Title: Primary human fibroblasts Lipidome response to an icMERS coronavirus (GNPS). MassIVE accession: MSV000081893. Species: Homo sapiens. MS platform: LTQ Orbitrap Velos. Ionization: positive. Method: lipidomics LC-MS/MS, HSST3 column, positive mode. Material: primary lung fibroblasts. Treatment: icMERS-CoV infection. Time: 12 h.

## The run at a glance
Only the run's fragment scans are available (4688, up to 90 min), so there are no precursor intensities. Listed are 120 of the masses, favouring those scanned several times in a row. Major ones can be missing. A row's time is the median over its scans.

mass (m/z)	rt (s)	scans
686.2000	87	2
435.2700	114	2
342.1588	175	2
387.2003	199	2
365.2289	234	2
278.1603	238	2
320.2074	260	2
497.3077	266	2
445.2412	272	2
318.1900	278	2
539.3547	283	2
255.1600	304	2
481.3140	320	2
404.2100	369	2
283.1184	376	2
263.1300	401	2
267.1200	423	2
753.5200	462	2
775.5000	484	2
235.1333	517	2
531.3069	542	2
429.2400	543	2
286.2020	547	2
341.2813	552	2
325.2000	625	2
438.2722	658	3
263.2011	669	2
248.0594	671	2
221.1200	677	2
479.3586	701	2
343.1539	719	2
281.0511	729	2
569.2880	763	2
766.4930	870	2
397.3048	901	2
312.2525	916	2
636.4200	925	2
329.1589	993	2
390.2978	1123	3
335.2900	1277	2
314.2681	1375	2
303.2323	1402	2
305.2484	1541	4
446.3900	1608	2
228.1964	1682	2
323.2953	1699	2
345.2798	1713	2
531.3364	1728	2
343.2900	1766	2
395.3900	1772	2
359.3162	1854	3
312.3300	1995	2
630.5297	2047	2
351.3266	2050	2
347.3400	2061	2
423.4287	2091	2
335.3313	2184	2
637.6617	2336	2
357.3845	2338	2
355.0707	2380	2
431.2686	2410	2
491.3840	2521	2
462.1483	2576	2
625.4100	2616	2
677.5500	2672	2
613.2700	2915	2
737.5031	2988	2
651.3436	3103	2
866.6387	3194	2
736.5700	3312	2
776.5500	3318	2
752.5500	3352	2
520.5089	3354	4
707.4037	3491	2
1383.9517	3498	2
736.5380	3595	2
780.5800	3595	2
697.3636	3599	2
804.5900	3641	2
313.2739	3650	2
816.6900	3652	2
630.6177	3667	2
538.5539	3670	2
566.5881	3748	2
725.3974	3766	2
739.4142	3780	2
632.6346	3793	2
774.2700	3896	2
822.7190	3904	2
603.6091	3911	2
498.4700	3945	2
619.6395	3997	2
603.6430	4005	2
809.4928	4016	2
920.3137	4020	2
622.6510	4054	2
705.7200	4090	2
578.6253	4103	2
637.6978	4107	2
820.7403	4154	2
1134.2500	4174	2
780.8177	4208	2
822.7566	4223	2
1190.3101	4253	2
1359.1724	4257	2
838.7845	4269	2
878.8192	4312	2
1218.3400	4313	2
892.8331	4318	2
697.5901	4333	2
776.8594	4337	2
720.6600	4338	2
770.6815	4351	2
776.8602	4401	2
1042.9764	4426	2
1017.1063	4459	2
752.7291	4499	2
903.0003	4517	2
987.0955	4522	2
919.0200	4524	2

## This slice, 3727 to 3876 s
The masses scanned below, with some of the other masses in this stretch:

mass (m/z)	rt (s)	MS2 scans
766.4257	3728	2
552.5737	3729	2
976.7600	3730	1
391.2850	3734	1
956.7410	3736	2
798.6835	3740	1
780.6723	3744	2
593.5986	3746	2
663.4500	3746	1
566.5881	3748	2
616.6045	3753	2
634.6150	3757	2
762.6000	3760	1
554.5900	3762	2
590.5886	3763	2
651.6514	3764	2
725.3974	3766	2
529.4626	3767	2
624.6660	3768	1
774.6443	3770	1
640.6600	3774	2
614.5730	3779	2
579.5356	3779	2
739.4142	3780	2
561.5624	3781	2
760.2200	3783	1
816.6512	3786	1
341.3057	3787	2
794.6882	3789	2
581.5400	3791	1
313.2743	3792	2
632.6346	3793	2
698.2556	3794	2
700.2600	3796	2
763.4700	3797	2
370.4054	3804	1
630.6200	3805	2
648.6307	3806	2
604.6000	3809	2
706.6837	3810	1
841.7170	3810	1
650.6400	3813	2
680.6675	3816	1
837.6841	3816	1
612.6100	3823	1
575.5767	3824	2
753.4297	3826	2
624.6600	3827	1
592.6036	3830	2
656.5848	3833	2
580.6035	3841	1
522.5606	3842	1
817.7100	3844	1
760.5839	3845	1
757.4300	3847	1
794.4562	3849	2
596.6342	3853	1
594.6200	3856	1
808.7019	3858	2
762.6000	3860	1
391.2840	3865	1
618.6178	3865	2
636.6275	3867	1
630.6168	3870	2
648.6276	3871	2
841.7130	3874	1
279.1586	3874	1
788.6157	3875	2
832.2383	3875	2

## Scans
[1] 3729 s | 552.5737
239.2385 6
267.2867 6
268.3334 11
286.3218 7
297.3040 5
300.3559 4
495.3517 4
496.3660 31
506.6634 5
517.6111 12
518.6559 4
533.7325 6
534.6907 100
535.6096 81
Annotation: Ion formula probably C36H74NO2+. A better scan would help confirm this.

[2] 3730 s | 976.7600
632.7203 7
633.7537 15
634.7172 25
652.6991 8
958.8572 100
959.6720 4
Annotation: Ion formula probably C54H104NO13+. The selected precursor is its M+2 isotope peak.

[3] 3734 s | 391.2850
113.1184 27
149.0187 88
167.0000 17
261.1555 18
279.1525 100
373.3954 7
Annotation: [M+H]+ of C24H38O4; a weak lead is Dioctyl Phthalate, CCCCCCCCOC(=O)c1ccccc1C(=O)OCCCCCCCC or something close to it. Some main peaks are unassigned, so the spectrum may be mixed.

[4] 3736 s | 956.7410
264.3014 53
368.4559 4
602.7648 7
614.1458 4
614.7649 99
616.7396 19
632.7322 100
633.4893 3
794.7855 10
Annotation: Composition C54H102NO12+; not identified further. A better scan would help confirm this.

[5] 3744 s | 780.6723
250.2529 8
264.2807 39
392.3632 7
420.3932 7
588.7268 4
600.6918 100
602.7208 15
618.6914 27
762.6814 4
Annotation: Composition C47H90NO7+; not identified further. A better scan would help confirm this. Some main peaks are unassigned, so the spectrum may be mixed.

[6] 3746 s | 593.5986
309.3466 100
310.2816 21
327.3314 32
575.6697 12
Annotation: Composition C38H77N2O2+; not identified further. A better scan would help confirm this. Some main peaks are unassigned, so the spectrum may be mixed.

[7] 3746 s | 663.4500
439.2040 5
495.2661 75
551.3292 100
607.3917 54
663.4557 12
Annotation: [M+H]+ of C42H63O4P, probably Tris(2,4-di-tert-butylphenyl)phosphate, CC(C)(C)c1ccc(OP(=O)(Oc2ccc(C(C)(C)C)cc2C(C)(C)C)Oc2ccc(C(C)(C)C)cc2C(C)(C)C)c(C(C)(C)C)c1. A better scan would help confirm this. (p = 0.72).
Fragment ions:
439.2040 = C26H32O4P+
495.2661 = C30H40O4P+
551.3292 = C34H48O4P+
607.3917 = C38H56O4P+
663.4557 = precursor
Candidates for C42H63O4P [M+H]+, with the chance of each:
Tris(2,4-di-tert-butylphenyl)phosphate, CC(C)(C)c1ccc(OP(=O)(Oc2ccc(C(C)(C)C)cc2C(C)(C)C)Oc2ccc(C(C)(C)C)cc2C(C)(C)C)c(C(C)(C)C)c1 (0.72)
tris(3,5-ditert-butylphenyl) phosphate, CC(C)(C)c1cc(OP(=O)(Oc2cc(C(C)(C)C)cc(C(C)(C)C)c2)Oc2cc(C(C)(C)C)cc(C(C)(C)C)c2)cc(C(C)(C)C)c1 (0.04)
something else (0.24)

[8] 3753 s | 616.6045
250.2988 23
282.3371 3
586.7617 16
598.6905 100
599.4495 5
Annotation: Composition C41H78NO2+; not identified further. A better scan would help confirm this. Some main peaks are unassigned, so the spectrum may be mixed.

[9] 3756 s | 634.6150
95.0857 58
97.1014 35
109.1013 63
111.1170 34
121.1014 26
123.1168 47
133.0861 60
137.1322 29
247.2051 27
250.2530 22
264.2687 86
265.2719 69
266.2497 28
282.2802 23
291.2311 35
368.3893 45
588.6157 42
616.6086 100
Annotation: The fragments point to ceramide: Cer 18:1;O2/23:1, C41H79NO3, [M+H]+. Double-bond positions are not determined.
Fragment ions:
95.0857 = C7H11+
97.1014 = C7H13+
109.1013 = C8H13+
111.1170 = C8H15+
121.1014 = C9H13+
123.1168 = C9H15+
137.1322 = C10H17+
247.2051 = C17H27O+
250.2530 = C17H32N+
264.2687 = C18H34N+
266.2497 = C17H32NO+
282.2802 = C18H36NO+
291.2311 = C19H31O2+
368.3893 = C24H50NO+
616.6086 = C41H78NO2+

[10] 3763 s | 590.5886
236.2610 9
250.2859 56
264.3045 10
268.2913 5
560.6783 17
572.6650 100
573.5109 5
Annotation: Ion formula probably C39H76NO2+. A better scan would help confirm this. Some main peaks are unassigned, so the spectrum may be mixed.

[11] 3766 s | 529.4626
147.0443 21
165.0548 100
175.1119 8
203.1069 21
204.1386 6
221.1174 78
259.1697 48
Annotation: [M+H]+ of C35H60O3; a weak lead is CCCCCCCCCCCCCCCCCCOC(=O)C=Cc1cc(C(C)(C)C)c(O)c(C(C)(C)C)c1 or something close to it. (p = 0.52).
Fragment ions:
147.0443 = C9H7O2+
165.0548 = C9H9O3+
175.1119 = C12H15O+
203.1069 = C13H15O2+
221.1174 = C13H17O3+
259.1697 = C17H23O2+
Candidates for C35H60O3 [M+H]+, with the chance of each:
CCCCCCCCCCCCCCCCCCOC(=O)C=Cc1cc(C(C)(C)C)c(O)c(C(C)(C)C)c1 (0.38)
something else (0.62)

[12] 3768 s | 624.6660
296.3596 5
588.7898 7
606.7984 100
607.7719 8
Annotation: Ion formula probably C41H86NO2+. A better scan would help confirm this.

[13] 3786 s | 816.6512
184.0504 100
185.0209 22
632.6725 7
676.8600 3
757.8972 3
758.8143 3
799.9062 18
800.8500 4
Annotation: Ion formula probably C46H91NO8P+. A better scan would help confirm this. (p = 0.63).
Fragment ions:
185.0209 = C4H10O6P+
632.6725 = C43H86NO+

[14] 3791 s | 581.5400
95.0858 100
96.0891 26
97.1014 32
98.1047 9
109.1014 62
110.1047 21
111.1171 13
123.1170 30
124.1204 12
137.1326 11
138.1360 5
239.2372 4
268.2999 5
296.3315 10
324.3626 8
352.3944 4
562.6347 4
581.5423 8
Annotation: Low-mass fragments fit 123.1170 C9H15+, 111.1171 C8H15+, 109.1014 C8H13+, 97.1014 C7H13+, 95.0858 C7H11+.

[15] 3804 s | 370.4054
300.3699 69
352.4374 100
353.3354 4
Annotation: Composition C24H52NO+; not identified further. A better scan would help confirm this.

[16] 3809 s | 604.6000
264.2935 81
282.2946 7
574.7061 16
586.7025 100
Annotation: Composition C40H78NO2+; not identified further. A better scan would help confirm this. Some main peaks are unassigned, so the spectrum may be mixed.

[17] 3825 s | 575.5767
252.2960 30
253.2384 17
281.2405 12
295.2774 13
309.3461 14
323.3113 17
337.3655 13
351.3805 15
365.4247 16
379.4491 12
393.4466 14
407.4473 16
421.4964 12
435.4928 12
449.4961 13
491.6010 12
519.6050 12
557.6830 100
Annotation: Composition C39H75O2+; not identified further. Another ion of the same compound would help confirm this. Some main peaks are unassigned, so the spectrum may be mixed.

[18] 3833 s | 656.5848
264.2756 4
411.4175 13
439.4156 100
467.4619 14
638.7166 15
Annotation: Ion formula probably C39H78NO6+.
Fragment ions:
411.4175 = C27H55O2+
439.4156 = C28H55O3+

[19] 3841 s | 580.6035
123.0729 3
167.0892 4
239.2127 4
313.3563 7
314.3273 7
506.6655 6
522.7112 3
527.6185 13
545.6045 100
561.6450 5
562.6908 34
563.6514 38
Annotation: Ion formula probably C38H78NO2+. A better scan would help confirm this.

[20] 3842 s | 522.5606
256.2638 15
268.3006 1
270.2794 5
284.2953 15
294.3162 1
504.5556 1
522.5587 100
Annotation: [M+H]+ of C35H71NO; a weak lead is N-heptadecyloctadecanamide, CCCCCCCCCCCCCCCCCNC(=O)CCCCCCCCCCCCCCCCC or something close to it. (p = 0.51).
Fragment ions:
256.2638 = C16H34NO+
268.3006 = C18H38N+
270.2794 = C17H36NO+
284.2953 = C18H38NO+
294.3162 = C20H40N+
504.5556 = C35H70N+
522.5587 = precursor
Candidates for C35H71NO [M+H]+, with the chance of each:
N-heptadecyloctadecanamide, CCCCCCCCCCCCCCCCCNC(=O)CCCCCCCCCCCCCCCCC (0.23)
CCCCCCCCCCCCCCCCCCCNC(=O)CCCCCCCCCCCCCCC (in silico) (0.13)
N-octadecylheptadecanamide, CCCCCCCCCCCCCCCCCCNC(=O)CCCCCCCCCCCCCCCC (0.03)
something else (0.61)

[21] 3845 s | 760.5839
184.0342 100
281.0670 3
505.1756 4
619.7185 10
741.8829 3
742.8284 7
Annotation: Composition C42H83NO8P+; not identified further. A better scan would help confirm this.

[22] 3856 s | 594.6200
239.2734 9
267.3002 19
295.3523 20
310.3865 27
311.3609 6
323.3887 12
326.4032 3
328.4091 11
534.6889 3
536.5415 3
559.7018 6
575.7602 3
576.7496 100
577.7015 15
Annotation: Composition C39H80NO2+; not identified further. A better scan would help confirm this.

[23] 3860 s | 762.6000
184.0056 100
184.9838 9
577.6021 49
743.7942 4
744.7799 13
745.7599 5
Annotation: Ion formula probably C42H85NO8P+. A better scan would help confirm this.

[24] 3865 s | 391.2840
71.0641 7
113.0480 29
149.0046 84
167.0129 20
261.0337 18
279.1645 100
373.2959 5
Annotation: Likely siloxane background ion. A better scan would help confirm this. (p = 0.93)

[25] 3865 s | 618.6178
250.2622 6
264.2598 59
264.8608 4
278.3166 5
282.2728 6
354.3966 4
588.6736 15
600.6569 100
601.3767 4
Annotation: Composition C41H80NO2+; not identified further. A better scan would help confirm this. Some main peaks are unassigned, so the spectrum may be mixed.

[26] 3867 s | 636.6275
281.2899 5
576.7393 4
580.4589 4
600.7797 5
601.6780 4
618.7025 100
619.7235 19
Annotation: Composition C41H82NO3+; not identified further. A better scan would help confirm this.

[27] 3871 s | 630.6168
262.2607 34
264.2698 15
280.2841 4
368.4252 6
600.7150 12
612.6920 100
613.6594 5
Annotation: Ion formula probably C42H80NO2+. Some main peaks are unassigned, so the spectrum may be mixed.

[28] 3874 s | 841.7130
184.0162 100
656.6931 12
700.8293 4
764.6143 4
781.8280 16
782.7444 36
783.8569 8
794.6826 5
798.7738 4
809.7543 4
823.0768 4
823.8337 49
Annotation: Likely the lipid SM 44:2;O2 (C49H97N2O6P, [M+H]+). A better scan would help confirm this. (p = 0.80).
Fragment ions:
184.0162 = C7H7NO3P+
794.6826 = C48H93NO5P+

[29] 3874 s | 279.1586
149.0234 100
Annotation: [M+H]+ of C16H22O4; a weak lead is Dibutyl phthalate, CCCCOC(=O)c1ccccc1C(=O)OCCCC or something close to it. (p = 0.52).
Fragment ions:
149.0234 = C8H5O3+

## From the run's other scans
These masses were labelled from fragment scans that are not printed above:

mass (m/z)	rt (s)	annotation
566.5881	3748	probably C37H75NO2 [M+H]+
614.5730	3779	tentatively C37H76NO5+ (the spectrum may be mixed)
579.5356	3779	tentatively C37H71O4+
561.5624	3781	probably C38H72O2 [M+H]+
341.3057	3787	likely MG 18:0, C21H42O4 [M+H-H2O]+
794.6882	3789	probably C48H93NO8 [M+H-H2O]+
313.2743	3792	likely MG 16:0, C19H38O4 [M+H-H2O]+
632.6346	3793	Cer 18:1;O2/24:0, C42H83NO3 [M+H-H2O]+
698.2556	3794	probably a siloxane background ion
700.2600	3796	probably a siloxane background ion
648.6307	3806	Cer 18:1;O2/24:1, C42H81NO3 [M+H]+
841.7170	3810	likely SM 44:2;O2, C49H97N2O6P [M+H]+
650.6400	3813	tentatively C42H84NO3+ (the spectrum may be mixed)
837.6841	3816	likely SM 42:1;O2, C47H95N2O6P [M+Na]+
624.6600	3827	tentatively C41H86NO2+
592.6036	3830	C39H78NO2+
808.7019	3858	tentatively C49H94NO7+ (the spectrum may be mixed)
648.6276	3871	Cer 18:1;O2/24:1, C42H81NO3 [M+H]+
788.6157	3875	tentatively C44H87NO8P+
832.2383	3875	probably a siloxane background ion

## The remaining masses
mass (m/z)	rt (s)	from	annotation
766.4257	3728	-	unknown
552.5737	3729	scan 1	tentatively C36H74NO2+
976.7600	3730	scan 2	perhaps an isotope peak of C54H104NO13+
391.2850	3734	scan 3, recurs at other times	tentatively Dioctyl Phthalate or an isomer, C24H38O4 [M+H]+ (the spectrum may be mixed), usually a lab contaminant (perhaps background, or a peak's tail)
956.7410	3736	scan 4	probably C54H102NO12+
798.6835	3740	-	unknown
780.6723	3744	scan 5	probably C47H90NO7+ (the spectrum may be mixed)
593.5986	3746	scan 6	probably C38H77N2O2+ (the spectrum may be mixed)
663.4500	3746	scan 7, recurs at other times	likely Tris(2,4-di-tert-butylphenyl)phosphate, C42H63O4P [M+H]+, usually a lab contaminant (perhaps background, or a peak's tail)
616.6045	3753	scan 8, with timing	probably [M+H-H2O]+ of the molecule that gives 634.6150 (Cer 18:1;O2/23:1)
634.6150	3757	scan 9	Cer 18:1;O2/23:1, C41H79NO3 [M+H]+
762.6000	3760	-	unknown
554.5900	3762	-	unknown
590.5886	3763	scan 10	tentatively C39H76NO2+ (the spectrum may be mixed)
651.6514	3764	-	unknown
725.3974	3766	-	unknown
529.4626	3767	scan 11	tentatively CCCCCCCCCCCCCCCCCCOC(=O)C=Cc1cc(C(C)(C)C)c(O)c(C(C)(C)C)c1 or an isomer, C35H60O3 [M+H]+, usually a lab contaminant
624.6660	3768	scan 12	tentatively C41H86NO2+
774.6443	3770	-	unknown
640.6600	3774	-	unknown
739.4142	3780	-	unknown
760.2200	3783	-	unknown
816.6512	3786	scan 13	tentatively C46H91NO8P+
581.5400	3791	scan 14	unknown
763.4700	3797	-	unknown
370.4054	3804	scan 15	probably C24H52NO+
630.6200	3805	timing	probably [M+H-H2O]+ of the molecule that gives 648.6307 (Cer 18:1;O2/24:1)
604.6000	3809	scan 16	probably C40H78NO2+ (the spectrum may be mixed)
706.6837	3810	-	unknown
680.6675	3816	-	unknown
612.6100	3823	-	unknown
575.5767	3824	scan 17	probably C39H75O2+ (the spectrum may be mixed)
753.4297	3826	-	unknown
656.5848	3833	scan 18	tentatively C39H78NO6+
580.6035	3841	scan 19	tentatively C38H78NO2+
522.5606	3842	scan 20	tentatively N-heptadecyloctadecanamide or an isomer, C35H71NO [M+H]+, usually a lab contaminant
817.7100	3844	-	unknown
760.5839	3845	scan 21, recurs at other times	probably C42H83NO8P+ (perhaps background, or a peak's tail)
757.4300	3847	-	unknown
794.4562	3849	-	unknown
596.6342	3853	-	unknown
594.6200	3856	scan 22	probably C39H80NO2+
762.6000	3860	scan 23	tentatively C42H85NO8P+
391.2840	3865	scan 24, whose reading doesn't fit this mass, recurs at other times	unknown (perhaps background, or a peak's tail)
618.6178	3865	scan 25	probably C41H80NO2+ (the spectrum may be mixed)
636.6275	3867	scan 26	probably C41H82NO3+
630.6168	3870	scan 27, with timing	probably [M+H-H2O]+ of the molecule that gives 648.6276 (Cer 18:1;O2/24:1)
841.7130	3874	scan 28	likely SM 44:2;O2, C49H97N2O6P [M+H]+
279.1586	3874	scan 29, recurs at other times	tentatively Dibutyl phthalate or an isomer, C16H22O4 [M+H]+, usually a lab contaminant (perhaps background, or a peak's tail)

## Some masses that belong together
- At 3757 s, 2 masses probably come from one molecule, Cer 18:1;O2/23:1 (C41H79NO3): 634.6150 [M+H]+ and 616.6045 [M+H-H2O]+.
- At 3806 s, 2 masses probably come from one molecule, Cer 18:1;O2/24:1 (C42H81NO3): 648.6307 [M+H]+ and 630.6200 [M+H-H2O]+.
- At 3871 s, 2 masses probably come from one molecule, Cer 18:1;O2/24:1 (C42H81NO3): 648.6276 [M+H]+ and 630.6168 [M+H-H2O]+.